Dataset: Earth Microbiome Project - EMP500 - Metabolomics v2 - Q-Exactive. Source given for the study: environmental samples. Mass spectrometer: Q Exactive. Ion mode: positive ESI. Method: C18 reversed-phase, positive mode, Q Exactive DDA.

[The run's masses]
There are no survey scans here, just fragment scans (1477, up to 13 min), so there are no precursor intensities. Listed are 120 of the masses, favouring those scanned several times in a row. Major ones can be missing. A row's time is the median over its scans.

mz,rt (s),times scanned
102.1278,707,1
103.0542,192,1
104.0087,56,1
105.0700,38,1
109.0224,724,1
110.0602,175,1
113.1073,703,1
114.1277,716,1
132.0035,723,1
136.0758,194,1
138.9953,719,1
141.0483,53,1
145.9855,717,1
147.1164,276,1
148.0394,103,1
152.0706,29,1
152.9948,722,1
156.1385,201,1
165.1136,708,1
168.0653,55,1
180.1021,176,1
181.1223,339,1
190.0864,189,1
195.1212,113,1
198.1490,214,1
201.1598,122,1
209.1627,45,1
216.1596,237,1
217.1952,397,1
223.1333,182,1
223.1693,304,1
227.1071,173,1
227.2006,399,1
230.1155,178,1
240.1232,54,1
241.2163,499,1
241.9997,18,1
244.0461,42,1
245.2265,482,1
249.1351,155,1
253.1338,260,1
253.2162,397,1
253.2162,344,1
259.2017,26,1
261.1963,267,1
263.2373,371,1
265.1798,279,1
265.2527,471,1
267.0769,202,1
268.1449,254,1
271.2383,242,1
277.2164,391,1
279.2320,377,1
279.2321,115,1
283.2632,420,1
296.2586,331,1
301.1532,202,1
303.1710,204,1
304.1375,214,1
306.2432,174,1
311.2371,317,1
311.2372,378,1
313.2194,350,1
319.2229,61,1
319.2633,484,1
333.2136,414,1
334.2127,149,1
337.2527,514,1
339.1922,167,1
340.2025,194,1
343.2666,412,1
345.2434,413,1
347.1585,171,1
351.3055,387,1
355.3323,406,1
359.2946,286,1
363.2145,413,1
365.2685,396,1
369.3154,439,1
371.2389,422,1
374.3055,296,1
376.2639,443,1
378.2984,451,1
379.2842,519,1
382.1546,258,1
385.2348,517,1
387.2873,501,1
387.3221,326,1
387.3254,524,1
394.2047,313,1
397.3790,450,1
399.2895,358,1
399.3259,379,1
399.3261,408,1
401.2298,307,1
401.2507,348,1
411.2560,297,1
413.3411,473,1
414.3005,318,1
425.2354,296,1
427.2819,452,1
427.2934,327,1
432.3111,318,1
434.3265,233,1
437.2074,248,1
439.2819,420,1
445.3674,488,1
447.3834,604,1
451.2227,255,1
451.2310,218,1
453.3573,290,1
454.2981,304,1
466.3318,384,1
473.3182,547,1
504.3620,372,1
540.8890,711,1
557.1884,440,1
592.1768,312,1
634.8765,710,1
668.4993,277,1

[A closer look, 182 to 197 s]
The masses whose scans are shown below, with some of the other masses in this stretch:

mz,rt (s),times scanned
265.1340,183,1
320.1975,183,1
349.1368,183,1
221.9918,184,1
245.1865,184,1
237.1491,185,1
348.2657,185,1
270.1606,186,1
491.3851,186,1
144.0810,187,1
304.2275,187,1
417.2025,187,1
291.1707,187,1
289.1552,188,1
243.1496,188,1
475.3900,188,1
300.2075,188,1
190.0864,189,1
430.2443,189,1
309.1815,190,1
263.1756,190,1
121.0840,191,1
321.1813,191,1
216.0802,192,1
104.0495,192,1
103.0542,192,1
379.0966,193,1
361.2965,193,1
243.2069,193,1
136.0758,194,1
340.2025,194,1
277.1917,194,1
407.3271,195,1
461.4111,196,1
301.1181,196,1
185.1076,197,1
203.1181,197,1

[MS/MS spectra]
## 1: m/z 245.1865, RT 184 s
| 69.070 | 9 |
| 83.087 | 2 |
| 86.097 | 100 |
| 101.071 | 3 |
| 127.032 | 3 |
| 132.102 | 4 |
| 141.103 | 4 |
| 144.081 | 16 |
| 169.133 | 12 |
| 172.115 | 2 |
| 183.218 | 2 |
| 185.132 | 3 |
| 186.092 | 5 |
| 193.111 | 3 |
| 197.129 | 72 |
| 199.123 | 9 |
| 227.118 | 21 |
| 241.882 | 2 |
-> C12H25N2O3+; most likely C12H24N2O3 as [M+H]+. No structure assigned. Likely class: Carboxylic acids and derivatives.
Peak formulas, by exact mass: m/z 69.070 C5H9+; m/z 86.097 C5H12N+; m/z 169.133 C9H17N2O+ loss of C3H8O2; m/z 197.129 C10H17N2O2+

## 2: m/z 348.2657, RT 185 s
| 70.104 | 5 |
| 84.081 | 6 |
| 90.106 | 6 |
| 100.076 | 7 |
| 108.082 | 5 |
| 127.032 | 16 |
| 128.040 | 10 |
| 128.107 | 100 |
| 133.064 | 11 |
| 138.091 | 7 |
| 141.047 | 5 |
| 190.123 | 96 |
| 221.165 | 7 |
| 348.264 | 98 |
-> Fragments with one fitting formula: 138.091 C8H12NO+, 133.064 C9H9O+, 128.107 C7H14NO+, 100.076 C5H10NO+, 84.081 C5H10N+. Tentative formulas, best first: C20H34N3O2+ 0.14.

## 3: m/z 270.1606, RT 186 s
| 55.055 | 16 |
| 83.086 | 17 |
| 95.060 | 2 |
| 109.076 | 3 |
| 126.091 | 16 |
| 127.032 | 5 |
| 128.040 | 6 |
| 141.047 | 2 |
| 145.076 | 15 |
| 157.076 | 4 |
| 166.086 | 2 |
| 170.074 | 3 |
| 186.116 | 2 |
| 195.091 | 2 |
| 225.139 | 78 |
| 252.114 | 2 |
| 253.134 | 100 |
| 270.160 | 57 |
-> C16H20N3O+; most likely C16H19N3O as [M+H]+. No structure assigned.
Peak formulas, by exact mass: m/z 55.055 C4H7+; m/z 83.086 C6H11+; m/z 126.091 C7H12NO+; m/z 145.076 C9H9N2+; m/z 225.139 C15H17N2+ loss of CH3NO; m/z 253.134 C16H17N2O+ loss of NH3; m/z 270.160 precursor

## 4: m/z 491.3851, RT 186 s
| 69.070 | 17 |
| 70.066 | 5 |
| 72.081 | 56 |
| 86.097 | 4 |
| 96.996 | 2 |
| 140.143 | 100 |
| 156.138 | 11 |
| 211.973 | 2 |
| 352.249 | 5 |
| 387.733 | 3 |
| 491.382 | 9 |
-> Tentative formulas, best first: C29H51N2O4+ 0.83. Top candidate: [M+H]+ of C29H50N2O4. Under C29H51N2O4+: assigned product ions: 352.249 C20H34NO4+, 156.138 C9H18NO+, 140.143 C9H18N+, 72.081 C4H10N+, 70.066 C4H8N+, 69.070 C5H9+.

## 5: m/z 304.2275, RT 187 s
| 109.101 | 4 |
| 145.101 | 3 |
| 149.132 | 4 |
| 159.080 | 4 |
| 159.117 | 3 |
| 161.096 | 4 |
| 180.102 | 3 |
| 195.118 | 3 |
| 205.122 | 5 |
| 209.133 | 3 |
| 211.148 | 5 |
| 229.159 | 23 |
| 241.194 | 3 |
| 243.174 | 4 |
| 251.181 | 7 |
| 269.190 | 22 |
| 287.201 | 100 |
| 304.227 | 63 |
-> Composition C19H30NO2+; not identified further.
Peak formulas, by exact mass: m/z 109.101 C8H13+; m/z 149.132 C11H17+; m/z 161.096 C11H13O+; m/z 205.122 C13H17O2+ loss of C6H13N; m/z 211.148 C16H19+; m/z 229.159 C16H21O+ loss of C3H9NO; m/z 243.174 C17H23O+ loss of C2H7NO; m/z 269.190 C19H25O+ loss of H2O + NH3; m/z 287.201 C19H27O2+ loss of NH3; m/z 304.227 precursor

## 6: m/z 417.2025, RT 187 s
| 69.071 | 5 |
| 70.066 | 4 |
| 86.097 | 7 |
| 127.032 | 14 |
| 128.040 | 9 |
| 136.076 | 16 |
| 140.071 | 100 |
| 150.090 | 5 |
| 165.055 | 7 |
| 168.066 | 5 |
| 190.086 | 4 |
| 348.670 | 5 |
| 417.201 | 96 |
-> Fragments with one fitting formula: 140.071 C7H10NO2+, 136.076 C8H10NO+, 86.097 C5H12N+.

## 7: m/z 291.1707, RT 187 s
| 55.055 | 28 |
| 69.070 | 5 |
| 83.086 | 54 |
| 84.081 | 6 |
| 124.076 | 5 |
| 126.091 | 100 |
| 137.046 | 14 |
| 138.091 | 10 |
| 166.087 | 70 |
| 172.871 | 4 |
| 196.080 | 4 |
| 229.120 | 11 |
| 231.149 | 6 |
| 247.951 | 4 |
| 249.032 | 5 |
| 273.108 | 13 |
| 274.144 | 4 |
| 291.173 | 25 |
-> Ion formula probably C16H23N2O3+.
Peak formulas, by exact mass: m/z 55.055 C4H7+; m/z 69.070 C5H9+; m/z 83.086 C6H11+; m/z 84.081 C5H10N+; m/z 124.076 C7H10NO+; m/z 126.091 C7H12NO+; m/z 138.091 C8H12NO+; m/z 166.087 C9H12NO2+; m/z 231.149 C14H19N2O+ loss of C2H4O2; m/z 291.173 precursor

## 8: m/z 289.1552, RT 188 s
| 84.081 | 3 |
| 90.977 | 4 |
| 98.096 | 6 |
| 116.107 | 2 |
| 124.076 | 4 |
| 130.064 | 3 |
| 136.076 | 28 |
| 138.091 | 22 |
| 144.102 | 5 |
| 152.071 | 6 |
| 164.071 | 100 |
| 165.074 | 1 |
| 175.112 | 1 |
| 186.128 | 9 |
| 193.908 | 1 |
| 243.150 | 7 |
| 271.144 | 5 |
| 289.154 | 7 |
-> Composition C16H21N2O3+; not identified further.
Peak formulas, by exact mass: m/z 98.096 C6H12N+; m/z 136.076 C8H10NO+; m/z 138.091 C8H12NO+; m/z 144.102 C7H14NO2+; m/z 152.071 C8H10NO2+; m/z 164.071 C9H10NO2+; m/z 186.128 C13H16N+; m/z 243.150 C15H19N2O+ loss of CH2O2; m/z 271.144 C16H19N2O2+ loss of H2O; m/z 289.154 precursor

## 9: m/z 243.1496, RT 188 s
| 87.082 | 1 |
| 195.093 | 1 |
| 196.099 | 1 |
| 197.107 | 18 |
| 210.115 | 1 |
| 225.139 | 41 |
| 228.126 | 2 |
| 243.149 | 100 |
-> C15H19N2O+; most likely C15H18N2O as [M+H]+. No structure assigned.
Structure candidates for C15H18N2O [M+H]+, most likely first: 9-(ethylamino)-1,2,3,4-tetrahydroacridin-4-ol, CCNc1c2c(nc3ccccc13)C(O)CCC2: 17%; other: 83%
Peak formulas, by exact mass: m/z 197.107 C13H13N2+ loss of C2H6O; m/z 225.139 C15H17N2+ loss of H2O; m/z 243.149 precursor

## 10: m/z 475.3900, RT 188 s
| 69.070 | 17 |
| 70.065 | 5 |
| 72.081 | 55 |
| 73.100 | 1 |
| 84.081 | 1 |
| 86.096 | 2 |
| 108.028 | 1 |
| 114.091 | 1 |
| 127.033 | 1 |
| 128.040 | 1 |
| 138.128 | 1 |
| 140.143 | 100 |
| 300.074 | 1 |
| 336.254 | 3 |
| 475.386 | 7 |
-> Formula only (level 4): C29H50N2O3, [M+H]+.
Peak formulas, by exact mass: m/z 69.070 C5H9+; m/z 70.065 C4H8N+; m/z 72.081 C4H10N+; m/z 140.143 C9H18N+; m/z 475.386 precursor

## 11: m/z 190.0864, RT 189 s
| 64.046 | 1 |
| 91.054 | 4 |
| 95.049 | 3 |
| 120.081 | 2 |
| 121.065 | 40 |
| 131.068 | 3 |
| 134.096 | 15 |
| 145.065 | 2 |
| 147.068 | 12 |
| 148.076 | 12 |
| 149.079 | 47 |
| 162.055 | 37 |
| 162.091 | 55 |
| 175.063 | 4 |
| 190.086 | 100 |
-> Composition C11H12NO2+; not identified further.
Peak formulas, by exact mass: m/z 91.054 C7H7+ loss of C4H5NO2; m/z 95.049 C6H7O+ loss of C5H5NO; m/z 121.065 C8H9O+ loss of C3H3NO; m/z 134.096 C9H12N+ loss of C2O2; m/z 147.068 C9H9NO+•; m/z 148.076 C9H10NO+ loss of C2H2O; m/z 162.055 C9H8NO2+ loss of C2H4; m/z 162.091 C10H12NO+ loss of CO; m/z 190.086 precursor

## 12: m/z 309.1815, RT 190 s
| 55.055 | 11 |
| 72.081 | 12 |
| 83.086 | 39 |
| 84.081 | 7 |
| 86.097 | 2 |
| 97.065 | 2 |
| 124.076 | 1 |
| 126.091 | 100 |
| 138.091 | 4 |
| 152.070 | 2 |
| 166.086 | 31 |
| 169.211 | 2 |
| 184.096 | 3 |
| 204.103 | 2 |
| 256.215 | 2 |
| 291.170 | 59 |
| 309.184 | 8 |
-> Ion formula probably C16H25N2O4+. A better scan would help confirm this.
Peak formulas, by exact mass: m/z 55.055 C4H7+; m/z 72.081 C4H10N+; m/z 83.086 C6H11+; m/z 84.081 C5H10N+; m/z 126.091 C7H12NO+; m/z 138.091 C8H12NO+; m/z 166.086 C9H12NO2+; m/z 291.170 C16H23N2O3+ loss of H2O; m/z 309.184 precursor

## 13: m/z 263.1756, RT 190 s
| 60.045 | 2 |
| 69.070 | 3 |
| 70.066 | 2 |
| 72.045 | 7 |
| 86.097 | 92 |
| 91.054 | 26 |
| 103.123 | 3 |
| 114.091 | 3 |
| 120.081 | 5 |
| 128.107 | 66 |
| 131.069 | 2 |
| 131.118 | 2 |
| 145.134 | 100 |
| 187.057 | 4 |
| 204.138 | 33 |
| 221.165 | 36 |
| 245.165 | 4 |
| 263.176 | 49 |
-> Composition C15H23N2O2+; not identified further. Likely class: Benzene and substituted derivatives.
Peak formulas, by exact mass: m/z 72.045 C3H6NO+; m/z 86.097 C5H12N+; m/z 91.054 C7H7+; m/z 120.081 C8H10N+; m/z 128.107 C7H14NO+; m/z 145.134 C7H17N2O+; m/z 204.138 C13H18NO+ loss of C2H5NO; m/z 221.165 C13H21N2O+ loss of C2H2O; m/z 245.165 C15H21N2O+ loss of H2O; m/z 263.176 precursor

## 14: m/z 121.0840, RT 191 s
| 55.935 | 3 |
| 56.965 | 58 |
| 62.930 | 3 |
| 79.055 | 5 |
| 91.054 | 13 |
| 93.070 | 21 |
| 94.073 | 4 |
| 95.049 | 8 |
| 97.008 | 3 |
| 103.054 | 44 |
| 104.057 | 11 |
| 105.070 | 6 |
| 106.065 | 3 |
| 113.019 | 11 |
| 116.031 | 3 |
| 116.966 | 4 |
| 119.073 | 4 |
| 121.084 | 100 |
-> Unknown.

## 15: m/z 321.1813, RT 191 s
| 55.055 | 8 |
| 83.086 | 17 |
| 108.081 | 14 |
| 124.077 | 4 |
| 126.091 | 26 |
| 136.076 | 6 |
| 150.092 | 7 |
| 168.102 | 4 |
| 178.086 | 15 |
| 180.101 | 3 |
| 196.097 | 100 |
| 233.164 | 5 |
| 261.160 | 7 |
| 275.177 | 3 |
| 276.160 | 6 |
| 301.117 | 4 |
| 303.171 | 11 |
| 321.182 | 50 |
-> Ion formula probably C17H25N2O4+.
Peak formulas, by exact mass: m/z 55.055 C4H7+; m/z 83.086 C6H11+; m/z 108.081 C7H10N+; m/z 126.091 C7H12NO+; m/z 136.076 C8H10NO+; m/z 150.092 C9H12NO+; m/z 168.102 C9H14NO2+; m/z 178.086 C10H12NO2+; m/z 196.097 C10H14NO3+; m/z 233.164 C14H21N2O+ loss of C3H4O3; m/z 261.160 C15H21N2O2+ loss of C2H4O2; m/z 276.160 C16H22NO3+ loss of CH3NO; m/z 321.182 precursor

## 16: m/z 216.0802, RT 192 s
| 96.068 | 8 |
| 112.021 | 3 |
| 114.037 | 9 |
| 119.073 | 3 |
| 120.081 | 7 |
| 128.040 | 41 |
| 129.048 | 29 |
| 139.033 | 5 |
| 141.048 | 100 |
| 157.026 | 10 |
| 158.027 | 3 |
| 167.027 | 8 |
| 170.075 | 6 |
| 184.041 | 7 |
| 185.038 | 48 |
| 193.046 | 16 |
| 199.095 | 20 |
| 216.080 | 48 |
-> [M+H]+ of C8H13N3O2S; best candidate, uncertain: Ovothiol B, CNC(Cc1c(S)ncn1C)C(=O)O. Likely class: Carboxylic acids and derivatives.
Structure candidates for C8H13N3O2S [M+H]+, most likely first: Ovothiol B, CNC(Cc1c(S)ncn1C)C(=O)O: 55%; other: 45%
Peak formulas, by exact mass: m/z 114.037 C5H8NS+; m/z 120.081 C8H10N+ loss of H4N2O2S; m/z 129.048 C5H9N2S+ loss of C3H5NO2; m/z 139.033 C6H7N2S+ loss of C2H7NO2; m/z 141.048 C6H9N2S+ loss of C2H5NO2; m/z 167.027 C7H7N2OS+; m/z 170.075 C7H12N3S+ loss of CH2O2; m/z 185.038 C7H9N2O2S+ loss of CH5N; m/z 216.080 precursor

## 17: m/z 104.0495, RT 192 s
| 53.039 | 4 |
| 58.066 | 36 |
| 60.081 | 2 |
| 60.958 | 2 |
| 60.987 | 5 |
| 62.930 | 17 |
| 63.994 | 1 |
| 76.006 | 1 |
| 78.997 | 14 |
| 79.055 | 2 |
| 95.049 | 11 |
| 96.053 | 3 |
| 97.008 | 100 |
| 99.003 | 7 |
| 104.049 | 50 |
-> Ion formula probably C7H6N+. Another ion of the same compound would help confirm this. Some main peaks are unassigned, so the spectrum may be mixed.

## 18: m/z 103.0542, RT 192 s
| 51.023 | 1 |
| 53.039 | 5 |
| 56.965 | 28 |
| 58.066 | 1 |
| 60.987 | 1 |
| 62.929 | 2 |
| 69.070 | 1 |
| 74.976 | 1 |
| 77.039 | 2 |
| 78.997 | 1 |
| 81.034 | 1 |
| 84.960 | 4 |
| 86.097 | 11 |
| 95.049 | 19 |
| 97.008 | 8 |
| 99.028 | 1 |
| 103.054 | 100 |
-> Fragments with one fitting formula: 77.039 C6H5+, 53.039 C4H5+.

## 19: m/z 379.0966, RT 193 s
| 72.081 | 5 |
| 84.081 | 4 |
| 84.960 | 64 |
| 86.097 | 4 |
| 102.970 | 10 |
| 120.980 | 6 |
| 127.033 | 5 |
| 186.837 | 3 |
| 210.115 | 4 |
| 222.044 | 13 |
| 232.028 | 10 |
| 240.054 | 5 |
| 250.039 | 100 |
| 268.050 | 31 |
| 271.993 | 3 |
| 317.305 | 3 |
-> Tentative formulas, best first: C15H21ClN4NaO2S+ 0.08.

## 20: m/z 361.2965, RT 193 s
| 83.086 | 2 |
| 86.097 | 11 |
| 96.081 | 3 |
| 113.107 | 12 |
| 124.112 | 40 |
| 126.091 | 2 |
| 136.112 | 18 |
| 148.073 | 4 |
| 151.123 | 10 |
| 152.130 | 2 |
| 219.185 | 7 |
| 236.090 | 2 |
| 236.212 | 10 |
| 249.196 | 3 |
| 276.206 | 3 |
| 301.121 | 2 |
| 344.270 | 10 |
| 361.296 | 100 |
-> Composition C21H37N4O+; not identified further.
Peak formulas, by exact mass: m/z 83.086 C6H11+; m/z 86.097 C5H12N+; m/z 96.081 C6H10N+; m/z 113.107 C6H13N2+; m/z 124.112 C8H14N+; m/z 126.091 C7H12NO+; m/z 136.112 C9H14N+; m/z 151.123 C9H15N2+; m/z 219.185 C14H23N2+; m/z 236.212 C14H26N3+; m/z 249.196 C15H25N2O+; m/z 276.206 C16H26N3O+ loss of C5H11N; m/z 344.270 C21H34N3O+ loss of NH3; m/z 361.296 precursor

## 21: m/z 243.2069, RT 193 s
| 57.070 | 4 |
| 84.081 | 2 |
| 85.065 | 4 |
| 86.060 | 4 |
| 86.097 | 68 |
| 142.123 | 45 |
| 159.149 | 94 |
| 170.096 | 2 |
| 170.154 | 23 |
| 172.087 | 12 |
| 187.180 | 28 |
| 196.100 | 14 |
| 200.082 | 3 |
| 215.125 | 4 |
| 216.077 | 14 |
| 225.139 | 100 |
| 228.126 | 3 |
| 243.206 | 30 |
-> C13H27N2O2+; most likely C13H26N2O2 as [M+H]+. No structure assigned.
Structure candidates for C13H26N2O2 [M+H]+, most likely first: CCCCC(=O)NCCCCCNC(=O)CC (in silico): 14%; CCC(=O)NCCCCCNC(=O)CC(C)C (in silico): 5%; other: 81%
Peak formulas, by exact mass: m/z 86.060 C4H8NO+; m/z 86.097 C5H12N+; m/z 142.123 C8H16NO+; m/z 159.149 C8H19N2O+ loss of C5H8O; m/z 170.154 C10H20NO+ loss of C3H7NO; m/z 187.180 C10H23N2O+ loss of C3H4O; m/z 243.206 precursor

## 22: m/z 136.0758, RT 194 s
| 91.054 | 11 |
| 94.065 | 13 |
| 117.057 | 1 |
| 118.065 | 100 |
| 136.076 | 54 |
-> Composition C8H10NO+; not identified further.
Peak formulas, by exact mass: m/z 91.054 C7H7+ loss of CH3NO; m/z 94.065 C6H8N+ loss of C2H2O; m/z 118.065 C8H8N+ loss of H2O; m/z 136.076 precursor

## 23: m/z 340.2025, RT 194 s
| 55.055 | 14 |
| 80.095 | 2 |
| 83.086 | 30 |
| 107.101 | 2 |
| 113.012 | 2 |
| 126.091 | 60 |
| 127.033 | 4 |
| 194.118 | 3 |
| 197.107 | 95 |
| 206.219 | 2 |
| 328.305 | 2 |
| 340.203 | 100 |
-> Ion formula probably C20H26N3O2+.
Peak formulas, by exact mass: m/z 55.055 C4H7+; m/z 83.086 C6H11+; m/z 126.091 C7H12NO+; m/z 197.107 C13H13N2+; m/z 340.203 precursor

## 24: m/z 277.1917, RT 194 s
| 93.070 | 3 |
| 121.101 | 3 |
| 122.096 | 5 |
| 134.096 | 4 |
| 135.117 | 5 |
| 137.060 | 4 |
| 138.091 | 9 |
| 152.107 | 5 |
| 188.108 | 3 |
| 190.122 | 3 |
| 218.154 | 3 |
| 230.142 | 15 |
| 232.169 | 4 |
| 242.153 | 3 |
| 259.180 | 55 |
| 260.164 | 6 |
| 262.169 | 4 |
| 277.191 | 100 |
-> Ion formula probably C16H25N2O2+.
Peak formulas, by exact mass: m/z 93.070 C7H9+; m/z 122.096 C8H12N+; m/z 134.096 C9H12N+; m/z 137.060 C8H9O2+; m/z 138.091 C8H12NO+; m/z 152.107 C9H14NO+; m/z 188.108 C12H14NO+ loss of C4H11NO; m/z 190.122 C12H16NO+ loss of C4H9NO; m/z 218.154 C14H20NO+ loss of C2H5NO; m/z 230.142 C14H18N2O+•; m/z 232.169 C15H22NO+ loss of CH3NO; m/z 242.153 C16H20NO+ loss of H2O + NH3; m/z 259.180 C16H23N2O+ loss of H2O; m/z 260.164 C16H22NO2+ loss of NH3; m/z 277.191 precursor

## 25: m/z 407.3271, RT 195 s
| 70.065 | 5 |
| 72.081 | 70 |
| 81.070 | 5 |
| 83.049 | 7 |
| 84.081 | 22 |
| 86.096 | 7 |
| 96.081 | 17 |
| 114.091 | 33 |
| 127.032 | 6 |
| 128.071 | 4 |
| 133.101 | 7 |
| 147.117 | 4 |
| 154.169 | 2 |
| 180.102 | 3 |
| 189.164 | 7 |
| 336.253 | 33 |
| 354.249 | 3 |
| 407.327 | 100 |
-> Ion formula probably C24H43N2O3+.
Peak formulas, by exact mass: m/z 70.065 C4H8N+; m/z 72.081 C4H10N+; m/z 81.070 C6H9+; m/z 83.049 C5H7O+; m/z 84.081 C5H10N+; m/z 86.096 C5H12N+; m/z 96.081 C6H10N+; m/z 114.091 C6H12NO+; m/z 128.071 C6H10NO2+; m/z 189.164 C14H21+; m/z 336.253 C20H34NO3+ loss of C4H9N; m/z 407.327 precursor

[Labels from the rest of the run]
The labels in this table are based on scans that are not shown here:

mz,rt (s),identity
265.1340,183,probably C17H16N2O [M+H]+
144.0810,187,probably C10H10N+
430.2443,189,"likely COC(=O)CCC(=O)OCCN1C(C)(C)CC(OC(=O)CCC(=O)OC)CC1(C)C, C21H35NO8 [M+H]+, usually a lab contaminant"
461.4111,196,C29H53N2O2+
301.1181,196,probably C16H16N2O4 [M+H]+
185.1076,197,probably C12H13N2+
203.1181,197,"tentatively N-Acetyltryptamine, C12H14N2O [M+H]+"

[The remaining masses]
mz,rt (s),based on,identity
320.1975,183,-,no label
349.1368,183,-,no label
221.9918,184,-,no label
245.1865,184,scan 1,probably C12H24N2O3 [M+H]+
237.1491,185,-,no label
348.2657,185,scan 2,no label
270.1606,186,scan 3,probably C16H19N3O [M+H]+
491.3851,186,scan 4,no label
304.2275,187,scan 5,C19H30NO2+
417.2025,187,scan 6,no label
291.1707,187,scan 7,tentatively C16H23N2O3+
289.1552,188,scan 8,C16H21N2O3+
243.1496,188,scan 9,probably C15H18N2O [M+H]+
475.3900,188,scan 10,probably C29H50N2O3 [M+H]+
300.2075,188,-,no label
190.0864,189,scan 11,C11H12NO2+
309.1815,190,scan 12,tentatively C16H25N2O4+
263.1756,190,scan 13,C15H23N2O2+
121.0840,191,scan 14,no label
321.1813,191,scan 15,tentatively C17H25N2O4+
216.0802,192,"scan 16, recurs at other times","tentatively Ovothiol B, C8H13N3O2S [M+H]+ (perhaps background, or a peak's tail)"
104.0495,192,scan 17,tentatively C7H6N+ (the spectrum may be mixed)
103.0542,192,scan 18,no label
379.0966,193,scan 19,no label
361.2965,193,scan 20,C21H37N4O+
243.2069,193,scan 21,probably C13H26N2O2 [M+H]+
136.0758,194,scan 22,C8H10NO+
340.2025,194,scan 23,tentatively C20H26N3O2+
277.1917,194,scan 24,tentatively C16H25N2O2+
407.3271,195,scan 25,tentatively C24H43N2O3+